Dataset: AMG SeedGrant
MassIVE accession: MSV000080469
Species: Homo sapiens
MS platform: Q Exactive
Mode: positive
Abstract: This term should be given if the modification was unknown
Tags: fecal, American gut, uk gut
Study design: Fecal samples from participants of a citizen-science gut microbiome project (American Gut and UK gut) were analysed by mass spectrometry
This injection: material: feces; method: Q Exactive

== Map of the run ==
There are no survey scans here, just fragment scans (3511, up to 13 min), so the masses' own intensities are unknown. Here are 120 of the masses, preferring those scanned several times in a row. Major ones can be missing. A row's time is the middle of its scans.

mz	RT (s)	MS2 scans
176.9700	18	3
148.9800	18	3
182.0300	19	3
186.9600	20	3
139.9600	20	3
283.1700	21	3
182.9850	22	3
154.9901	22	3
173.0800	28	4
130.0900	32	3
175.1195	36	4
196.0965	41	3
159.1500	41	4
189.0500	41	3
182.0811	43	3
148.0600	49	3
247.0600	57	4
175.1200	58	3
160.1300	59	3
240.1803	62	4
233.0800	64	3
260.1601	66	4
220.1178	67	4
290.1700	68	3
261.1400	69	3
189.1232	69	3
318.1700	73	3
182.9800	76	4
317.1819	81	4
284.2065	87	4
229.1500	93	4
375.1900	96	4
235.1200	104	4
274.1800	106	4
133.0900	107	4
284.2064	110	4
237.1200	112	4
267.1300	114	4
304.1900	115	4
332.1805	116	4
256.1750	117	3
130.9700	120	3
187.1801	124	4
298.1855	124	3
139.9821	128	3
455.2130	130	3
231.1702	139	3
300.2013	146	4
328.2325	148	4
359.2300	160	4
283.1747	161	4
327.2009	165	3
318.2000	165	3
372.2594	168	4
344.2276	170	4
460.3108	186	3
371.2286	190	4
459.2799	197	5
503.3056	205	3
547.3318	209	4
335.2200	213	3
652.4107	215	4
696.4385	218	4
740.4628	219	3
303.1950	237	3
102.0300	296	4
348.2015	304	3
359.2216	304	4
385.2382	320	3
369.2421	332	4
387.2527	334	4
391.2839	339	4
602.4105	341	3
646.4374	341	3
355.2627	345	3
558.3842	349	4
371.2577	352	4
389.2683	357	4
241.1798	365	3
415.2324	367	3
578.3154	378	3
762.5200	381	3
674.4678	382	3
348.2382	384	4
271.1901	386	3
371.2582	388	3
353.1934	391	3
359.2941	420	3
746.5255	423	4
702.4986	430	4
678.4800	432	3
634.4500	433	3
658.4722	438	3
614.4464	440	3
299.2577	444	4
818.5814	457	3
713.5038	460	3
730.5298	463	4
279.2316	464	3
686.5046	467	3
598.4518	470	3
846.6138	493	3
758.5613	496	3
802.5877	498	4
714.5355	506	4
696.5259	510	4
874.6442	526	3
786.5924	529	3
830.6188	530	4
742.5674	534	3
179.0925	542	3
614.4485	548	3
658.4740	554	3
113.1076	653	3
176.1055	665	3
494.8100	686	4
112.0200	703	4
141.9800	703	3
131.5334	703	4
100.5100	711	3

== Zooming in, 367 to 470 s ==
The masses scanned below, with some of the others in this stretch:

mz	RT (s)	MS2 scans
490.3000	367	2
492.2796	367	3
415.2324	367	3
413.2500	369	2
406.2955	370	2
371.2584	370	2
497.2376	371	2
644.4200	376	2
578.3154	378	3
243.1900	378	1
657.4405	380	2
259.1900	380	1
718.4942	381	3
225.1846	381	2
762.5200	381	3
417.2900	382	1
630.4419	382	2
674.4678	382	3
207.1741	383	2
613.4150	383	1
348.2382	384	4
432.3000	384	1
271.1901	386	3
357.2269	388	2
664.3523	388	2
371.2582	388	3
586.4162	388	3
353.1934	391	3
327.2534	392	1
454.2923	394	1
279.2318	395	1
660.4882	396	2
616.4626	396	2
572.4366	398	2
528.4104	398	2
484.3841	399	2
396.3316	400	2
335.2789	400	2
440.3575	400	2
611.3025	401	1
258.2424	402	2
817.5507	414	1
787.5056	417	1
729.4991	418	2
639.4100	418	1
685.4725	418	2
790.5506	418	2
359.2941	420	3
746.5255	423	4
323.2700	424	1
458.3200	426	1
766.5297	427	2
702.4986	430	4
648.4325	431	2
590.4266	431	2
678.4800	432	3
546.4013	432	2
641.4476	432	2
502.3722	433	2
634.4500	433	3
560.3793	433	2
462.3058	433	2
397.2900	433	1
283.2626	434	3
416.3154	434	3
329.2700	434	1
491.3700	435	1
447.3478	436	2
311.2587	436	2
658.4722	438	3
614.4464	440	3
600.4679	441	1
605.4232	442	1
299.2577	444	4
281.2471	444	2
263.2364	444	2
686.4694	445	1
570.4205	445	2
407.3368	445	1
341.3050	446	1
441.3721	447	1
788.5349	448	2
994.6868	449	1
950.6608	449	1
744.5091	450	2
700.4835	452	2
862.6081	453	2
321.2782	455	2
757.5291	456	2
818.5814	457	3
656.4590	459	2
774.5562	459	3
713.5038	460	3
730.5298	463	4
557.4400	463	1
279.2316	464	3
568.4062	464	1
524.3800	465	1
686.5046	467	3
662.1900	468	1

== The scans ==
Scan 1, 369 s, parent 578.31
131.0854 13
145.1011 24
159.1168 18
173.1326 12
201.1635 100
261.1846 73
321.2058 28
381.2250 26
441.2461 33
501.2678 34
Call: Fragments with one fitting formula: 173.1326 C13H17+, 159.1168 C12H15+, 145.1011 C11H13+, 131.0854 C10H11+.

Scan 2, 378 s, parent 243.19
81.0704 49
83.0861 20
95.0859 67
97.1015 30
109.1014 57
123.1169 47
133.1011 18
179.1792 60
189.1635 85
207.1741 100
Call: Fragments with one fitting formula: 123.1169 C9H15+, 109.1014 C8H13+, 97.1015 C7H13+, 95.0859 C7H11+, 81.0704 C6H9+.

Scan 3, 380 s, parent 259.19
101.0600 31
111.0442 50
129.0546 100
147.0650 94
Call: Fragments: 147.0650 C6H11O4+, 129.0546 C6H9O3+, 111.0442 C6H7O2+, 101.0600 C5H9O2+. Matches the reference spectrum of dibutyladipate. Formula C14H26O4, ion [M+H]+, structure CCCCOC(=O)CCCCC(=O)OCCCC. Belongs to Lipids and lipid-like molecules / Fatty Acyls.

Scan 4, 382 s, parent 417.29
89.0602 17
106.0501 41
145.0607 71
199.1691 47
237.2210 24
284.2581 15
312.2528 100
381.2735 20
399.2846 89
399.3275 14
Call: Fragments with one fitting formula: 145.0607 C5H9N2O3+, 106.0501 C3H8NO3+, 89.0602 C4H9O2+. Often a marker: 89.0602 (polyethylene glycol unit); isomers are possible.

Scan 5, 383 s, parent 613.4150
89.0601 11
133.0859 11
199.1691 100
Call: Fragments with one fitting formula: 89.0601 C4H9O2+.

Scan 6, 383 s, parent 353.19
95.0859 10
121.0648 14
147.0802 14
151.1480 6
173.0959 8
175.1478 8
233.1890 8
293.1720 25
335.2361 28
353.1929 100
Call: Fragments with one fitting formula: 151.1480 C11H19+, 121.0648 C8H9O+, 95.0859 C7H11+.

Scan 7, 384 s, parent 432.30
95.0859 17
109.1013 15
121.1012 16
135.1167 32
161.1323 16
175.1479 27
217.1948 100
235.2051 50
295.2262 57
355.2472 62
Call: Fragments with one fitting formula: 161.1323 C12H17+, 135.1167 C10H15+, 121.1012 C9H13+, 109.1013 C8H13+, 95.0859 C7H11+.

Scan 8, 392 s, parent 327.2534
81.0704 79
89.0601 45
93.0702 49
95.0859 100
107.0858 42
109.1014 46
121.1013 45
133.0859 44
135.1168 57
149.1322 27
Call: Fragments: 135.1168 C10H15+, 121.1013 C9H13+, 109.1014 C8H13+, 95.0859 C7H11+, 93.0702 C7H9+, 81.0704 C6H9+. C19H34O4, [M+H]+: Avocadyne Acetate or an isomer (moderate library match). C(CCCCCCCCC#C)CCC(O)CC(O)COC(C)=O The spectrum does not place double bonds or branches. Compound class: Lipids and lipid-like molecules / Fatty Acyls.

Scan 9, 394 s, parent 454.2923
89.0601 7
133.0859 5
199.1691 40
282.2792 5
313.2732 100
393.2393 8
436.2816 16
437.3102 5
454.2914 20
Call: Assigned ions: 313.2732 C19H37O3+, 199.1691 C12H23O2+. [M+H]+ of LPE 16:0, C21H44NO7P (rule-based lipid annotation).

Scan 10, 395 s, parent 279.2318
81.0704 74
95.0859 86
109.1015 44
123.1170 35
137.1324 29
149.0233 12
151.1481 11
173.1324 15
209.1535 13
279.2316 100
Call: Fragments: 95.0859 C7H11+, 81.0704 C6H9+. [M+H]+ of FA 18:3, C18H30O2; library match, given at the level the spectrum supports. Class: fatty acid.

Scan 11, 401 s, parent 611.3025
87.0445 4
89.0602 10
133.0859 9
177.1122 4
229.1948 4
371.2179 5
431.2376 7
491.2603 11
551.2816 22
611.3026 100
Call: Fragments with one fitting formula: 89.0602 C4H9O2+, 87.0445 C4H7O2+. Often a marker: 89.0602 (polyethylene glycol unit); isomers are possible.

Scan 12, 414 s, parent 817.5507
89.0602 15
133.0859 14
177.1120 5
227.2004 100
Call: Fragments with one fitting formula: 89.0602 C4H9O2+.

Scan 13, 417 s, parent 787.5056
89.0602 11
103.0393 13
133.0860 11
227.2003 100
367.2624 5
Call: Fragments with one fitting formula: 103.0393 C4H7O3+, 89.0602 C4H9O2+.

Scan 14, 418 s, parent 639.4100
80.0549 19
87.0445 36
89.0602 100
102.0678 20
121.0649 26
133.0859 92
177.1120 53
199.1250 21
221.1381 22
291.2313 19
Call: Fragments with one fitting formula: 121.0649 C8H9O+, 89.0602 C4H9O2+, 87.0445 C4H7O2+. Often a marker: 89.0602 (polyethylene glycol unit); isomers are possible.

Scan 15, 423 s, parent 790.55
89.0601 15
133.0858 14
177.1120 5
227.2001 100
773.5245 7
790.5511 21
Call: Fragments with one fitting formula: 89.0601 C4H9O2+.

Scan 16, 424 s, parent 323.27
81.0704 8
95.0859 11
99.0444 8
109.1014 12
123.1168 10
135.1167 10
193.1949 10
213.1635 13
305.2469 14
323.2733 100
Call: Fragments with one fitting formula: 135.1167 C10H15+, 123.1168 C9H15+, 109.1014 C8H13+, 95.0859 C7H11+, 81.0704 C6H9+.

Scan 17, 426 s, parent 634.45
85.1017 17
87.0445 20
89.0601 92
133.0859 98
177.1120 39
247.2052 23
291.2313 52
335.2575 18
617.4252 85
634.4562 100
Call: Fragment formulas: 617.4252 C33H61O10+, 291.2313 C19H31O2+, 89.0601 C4H9O2+. Level 3: C33H60O10 | [M+NH4]+ | Nonoxynol-9 or isomer | CCCCCCCCCc1ccc(OCCOCCOCCOCCOCCOCCOCCOCCOCCO)cc1. Belongs to Benzenoids > Phenol ethers.

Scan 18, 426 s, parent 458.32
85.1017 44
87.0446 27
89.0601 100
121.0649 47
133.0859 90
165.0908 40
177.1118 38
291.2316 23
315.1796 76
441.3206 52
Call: Fragments with one fitting formula: 121.0649 C8H9O+, 89.0601 C4H9O2+, 87.0446 C4H7O2+, 85.1017 C6H13+. Often a marker: 89.0601 (polyethylene glycol unit); isomers are possible.

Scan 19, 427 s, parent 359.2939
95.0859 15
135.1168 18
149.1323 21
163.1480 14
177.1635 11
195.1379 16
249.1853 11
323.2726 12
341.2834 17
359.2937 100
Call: Peaks explained: 149.1323 C11H17+, 135.1168 C10H15+. Neutral formula C24H40O3 ([M+H-H2O]+); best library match Lithocholic acid, SMILES CC(CCC(=O)O)C1CCC2C3CCC4CC(O)CCC4(C)C3CCC12C. (Lipids and lipid-like molecules > Steroids and steroid derivatives)

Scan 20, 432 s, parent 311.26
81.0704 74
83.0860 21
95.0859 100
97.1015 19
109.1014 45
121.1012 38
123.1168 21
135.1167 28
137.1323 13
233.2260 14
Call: Fragments with one fitting formula: 121.1012 C9H13+, 109.1014 C8H13+, 95.0859 C7H11+, 83.0860 C6H11+, 81.0704 C6H9+.

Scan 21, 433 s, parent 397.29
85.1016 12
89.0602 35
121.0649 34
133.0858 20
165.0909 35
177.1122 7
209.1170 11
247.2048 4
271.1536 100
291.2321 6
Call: Fragments with one fitting formula: 121.0649 C8H9O+, 89.0602 C4H9O2+, 85.1016 C6H13+. Often a marker: 89.0602 (polyethylene glycol unit); isomers are possible.

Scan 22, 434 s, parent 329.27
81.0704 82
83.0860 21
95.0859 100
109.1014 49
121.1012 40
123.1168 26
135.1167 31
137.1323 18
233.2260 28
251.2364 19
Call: Peaks explained: 95.0859 C7H11+, 81.0704 C6H9+. [M+H]+, C19H36O4, C=CCCCCCCCCCCCC(O)CC(CO)OC(C)=O, Avocadene 2-acetate [level 2] The isomer Avocadene 1-acetate fits about as well. Class: Fatty Acyls.

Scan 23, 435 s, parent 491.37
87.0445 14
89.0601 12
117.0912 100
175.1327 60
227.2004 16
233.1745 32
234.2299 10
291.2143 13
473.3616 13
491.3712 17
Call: Fragments with one fitting formula: 117.0912 C6H13O2+, 89.0601 C4H9O2+, 87.0445 C4H7O2+.

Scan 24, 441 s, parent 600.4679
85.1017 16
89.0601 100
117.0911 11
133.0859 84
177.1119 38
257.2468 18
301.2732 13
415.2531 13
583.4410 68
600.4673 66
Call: Peaks explained: 583.4410 C30H63O10+, 177.1119 C8H17O4+, 89.0601 C4H9O2+. Level 2: Polidocanol | C30H62O10 | [M+NH4]+ | CCCCCCCCCCCCOCCOCCOCCOCCOCCOCCOCCOCCOCCO Chain, branch and double-bond positions are not determined. Class: Organic oxygen compounds > Organooxygen compounds.

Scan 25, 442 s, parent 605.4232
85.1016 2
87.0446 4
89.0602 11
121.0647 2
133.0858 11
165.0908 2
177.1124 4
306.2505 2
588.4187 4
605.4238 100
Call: Comes out with scan 24, and together they fit one molecule, C30H62O10, as [M+NH4]+ there and [M+Na]+ here. From this scan alone: Fragments with one fitting formula: 121.0647 C8H9O+, 89.0602 C4H9O2+, 87.0446 C4H7O2+, 85.1016 C6H13+. Often a marker: 89.0602 (polyethylene glycol unit); isomers are possible.

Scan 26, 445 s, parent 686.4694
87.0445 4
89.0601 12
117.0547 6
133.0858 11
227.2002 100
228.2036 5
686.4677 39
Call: Fragments with one fitting formula: 117.0547 C5H9O3+, 89.0601 C4H9O2+.

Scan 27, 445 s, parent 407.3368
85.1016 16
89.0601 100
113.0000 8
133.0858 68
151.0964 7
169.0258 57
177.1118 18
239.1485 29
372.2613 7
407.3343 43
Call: Fragments with one fitting formula: 89.0601 C4H9O2+, 85.1016 C6H13+. Often a marker: 89.0601 (polyethylene glycol unit); isomers are possible.

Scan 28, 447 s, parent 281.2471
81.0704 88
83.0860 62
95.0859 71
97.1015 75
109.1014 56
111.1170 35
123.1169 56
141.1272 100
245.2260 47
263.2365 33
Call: Assigned product ions: 141.1272 C9H17O+, 97.1015 C7H13+, 95.0859 C7H11+, 81.0704 C6H9+. Best formula C18H32O2 as [M+H]+; not identified further.

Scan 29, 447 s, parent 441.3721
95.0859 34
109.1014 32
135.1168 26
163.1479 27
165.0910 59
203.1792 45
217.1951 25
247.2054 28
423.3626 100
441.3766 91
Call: Neutral losses: H2O (water) to 423.3626. Level 3: C30H52O4 | [M+H-2H2O]+ | Protopanaxatriol or isomer | CC(C)=CCCC(C)(O)C1CCC2(C)C1C(O)CC1C3(C)CCC(O)C(C)(C)C3C(O)CC12C. Class: Prenol lipids.

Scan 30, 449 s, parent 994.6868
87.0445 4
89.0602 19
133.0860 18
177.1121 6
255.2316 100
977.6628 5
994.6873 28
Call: Fragments with one fitting formula: 89.0602 C4H9O2+. Often a marker: 89.0602 (polyethylene glycol unit); isomers are possible.

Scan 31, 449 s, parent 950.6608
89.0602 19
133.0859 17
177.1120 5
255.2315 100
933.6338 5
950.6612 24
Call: Fragments with one fitting formula: 89.0602 C4H9O2+. Often a marker: 89.0602 (polyethylene glycol unit); isomers are possible.

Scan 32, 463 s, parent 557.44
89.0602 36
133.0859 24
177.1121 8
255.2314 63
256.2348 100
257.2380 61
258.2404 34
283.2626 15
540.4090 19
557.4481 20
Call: Fragments with one fitting formula: 89.0602 C4H9O2+. Often a marker: 89.0602 (polyethylene glycol unit); isomers are possible.

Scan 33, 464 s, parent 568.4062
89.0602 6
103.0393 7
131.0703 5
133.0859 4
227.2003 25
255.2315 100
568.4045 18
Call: Fragments with one fitting formula: 103.0393 C4H7O3+, 89.0602 C4H9O2+.

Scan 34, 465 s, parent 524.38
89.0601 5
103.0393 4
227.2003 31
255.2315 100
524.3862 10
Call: Fragments with one fitting formula: 89.0601 C4H9O2+.

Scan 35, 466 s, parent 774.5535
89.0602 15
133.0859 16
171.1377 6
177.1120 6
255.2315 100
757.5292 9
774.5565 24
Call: Fragments with one fitting formula: 89.0602 C4H9O2+. Often a marker: 89.0602 (polyethylene glycol unit); isomers are possible.

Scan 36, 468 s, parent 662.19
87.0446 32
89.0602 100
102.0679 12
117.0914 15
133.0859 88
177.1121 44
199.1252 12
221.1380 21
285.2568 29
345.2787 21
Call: Fragments with one fitting formula: 117.0914 C6H13O2+, 89.0602 C4H9O2+, 87.0446 C4H7O2+. Often a marker: 89.0602 (polyethylene glycol unit); isomers are possible.

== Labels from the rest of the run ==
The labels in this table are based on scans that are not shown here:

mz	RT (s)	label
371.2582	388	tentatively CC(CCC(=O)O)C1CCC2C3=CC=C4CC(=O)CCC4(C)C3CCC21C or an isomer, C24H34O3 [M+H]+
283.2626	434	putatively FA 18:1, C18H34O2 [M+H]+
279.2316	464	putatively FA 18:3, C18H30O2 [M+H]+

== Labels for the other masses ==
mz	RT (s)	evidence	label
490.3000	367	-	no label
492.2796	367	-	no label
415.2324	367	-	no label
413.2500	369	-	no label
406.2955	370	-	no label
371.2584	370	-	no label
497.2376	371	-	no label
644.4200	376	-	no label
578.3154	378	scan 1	no label
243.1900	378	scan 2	no label
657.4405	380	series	likely an ethoxylated polymer, one of a series with steps of C2H4O
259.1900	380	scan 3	putatively dibutyladipate, C14H26O4 [M+H]+, usually a lab contaminant
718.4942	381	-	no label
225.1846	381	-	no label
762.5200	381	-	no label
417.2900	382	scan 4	no label
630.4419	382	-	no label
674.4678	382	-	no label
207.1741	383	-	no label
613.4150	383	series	likely an ethoxylated polymer, one of a series with steps of C2H4O
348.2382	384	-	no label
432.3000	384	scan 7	no label
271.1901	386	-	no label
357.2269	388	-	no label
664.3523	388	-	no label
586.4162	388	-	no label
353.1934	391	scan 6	no label
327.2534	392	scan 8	tentatively Avocadyne Acetate or an isomer, C19H34O4 [M+H]+
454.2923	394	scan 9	LPE 16:0, C21H44NO7P [M+H]+
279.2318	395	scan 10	putatively FA 18:3, C18H30O2 [M+H]+
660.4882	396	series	likely an ethoxylated polymer, one of a series with steps of C2H4O
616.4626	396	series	likely an ethoxylated polymer, one of a series with steps of C2H4O
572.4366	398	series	likely an ethoxylated polymer, one of a series with steps of C2H4O
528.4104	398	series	likely an ethoxylated polymer, one of a series with steps of C2H4O
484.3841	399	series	likely an ethoxylated polymer, one of a series with steps of C2H4O
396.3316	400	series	likely an ethoxylated polymer, one of a series with steps of C2H4O
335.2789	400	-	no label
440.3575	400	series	likely an ethoxylated polymer, one of a series with steps of C2H4O
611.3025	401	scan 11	no label
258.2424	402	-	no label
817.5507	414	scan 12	no label
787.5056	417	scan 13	no label
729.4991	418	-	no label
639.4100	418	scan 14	no label
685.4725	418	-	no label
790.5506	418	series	likely an ethoxylated polymer, one of a series with steps of C2H4O
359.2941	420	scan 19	putatively Lithocholic acid, C24H40O3 [M+H-H2O]+
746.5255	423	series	likely an ethoxylated polymer, one of a series with steps of C2H4O
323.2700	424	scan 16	no label
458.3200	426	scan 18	no label
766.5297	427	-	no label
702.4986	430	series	likely an ethoxylated polymer, one of a series with steps of C2H4O
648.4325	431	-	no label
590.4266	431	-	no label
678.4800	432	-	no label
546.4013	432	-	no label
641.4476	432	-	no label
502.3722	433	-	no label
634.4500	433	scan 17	tentatively Nonoxynol-9 or an isomer, C33H60O10 [M+NH4]+, usually a lab contaminant
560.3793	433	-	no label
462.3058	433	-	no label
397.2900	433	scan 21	no label
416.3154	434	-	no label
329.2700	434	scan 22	putatively Avocadene 2-acetate or an isomer, C19H36O4 [M+H]+
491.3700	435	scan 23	no label
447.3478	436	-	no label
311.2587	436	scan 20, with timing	probably [M+H-H2O]+ of the molecule that gives 329.2700 (putatively Avocadene 2-acetate or an isomer)
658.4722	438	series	likely an ethoxylated polymer, one of a series with steps of C2H4O
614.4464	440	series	likely an ethoxylated polymer, one of a series with steps of C2H4O
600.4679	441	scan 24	putatively Polidocanol or an isomer, C30H62O10 [M+NH4]+, usually a lab contaminant
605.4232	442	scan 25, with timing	probably [M+Na]+ of the molecule that gives 600.4679 (putatively Polidocanol or an isomer), usually a lab contaminant
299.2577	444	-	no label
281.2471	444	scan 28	probably C18H32O2 [M+H]+
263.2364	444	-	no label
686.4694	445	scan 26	no label
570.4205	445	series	likely an ethoxylated polymer, one of a series with steps of C2H4O
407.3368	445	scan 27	no label
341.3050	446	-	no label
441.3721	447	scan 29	tentatively Protopanaxatriol or an isomer, C30H52O4 [M+H-2H2O]+
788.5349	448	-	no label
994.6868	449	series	likely an ethoxylated polymer, one of a series with steps of C2H4O
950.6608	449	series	likely an ethoxylated polymer, one of a series with steps of C2H4O
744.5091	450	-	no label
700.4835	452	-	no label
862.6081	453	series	likely an ethoxylated polymer, one of a series with steps of C2H4O
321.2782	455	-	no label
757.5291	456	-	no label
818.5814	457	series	likely an ethoxylated polymer, one of a series with steps of C2H4O
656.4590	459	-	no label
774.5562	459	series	likely an ethoxylated polymer, one of a series with steps of C2H4O
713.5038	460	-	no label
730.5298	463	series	likely an ethoxylated polymer, one of a series with steps of C2H4O
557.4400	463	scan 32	no label
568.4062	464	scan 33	no label
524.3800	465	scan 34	no label
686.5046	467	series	likely an ethoxylated polymer, one of a series with steps of C2H4O
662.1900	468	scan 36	no label

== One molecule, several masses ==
- At 434 s, 2 masses probably come from one molecule, putatively Avocadene 2-acetate or an isomer (C19H36O4): 329.2700 [M+H]+ and 311.2587 [M+H-H2O]+.
- At 441 s, 2 masses probably come from one molecule, putatively Polidocanol or an isomer (C30H62O10), usually a lab contaminant: 600.4679 [M+NH4]+ and 605.4232 [M+Na]+.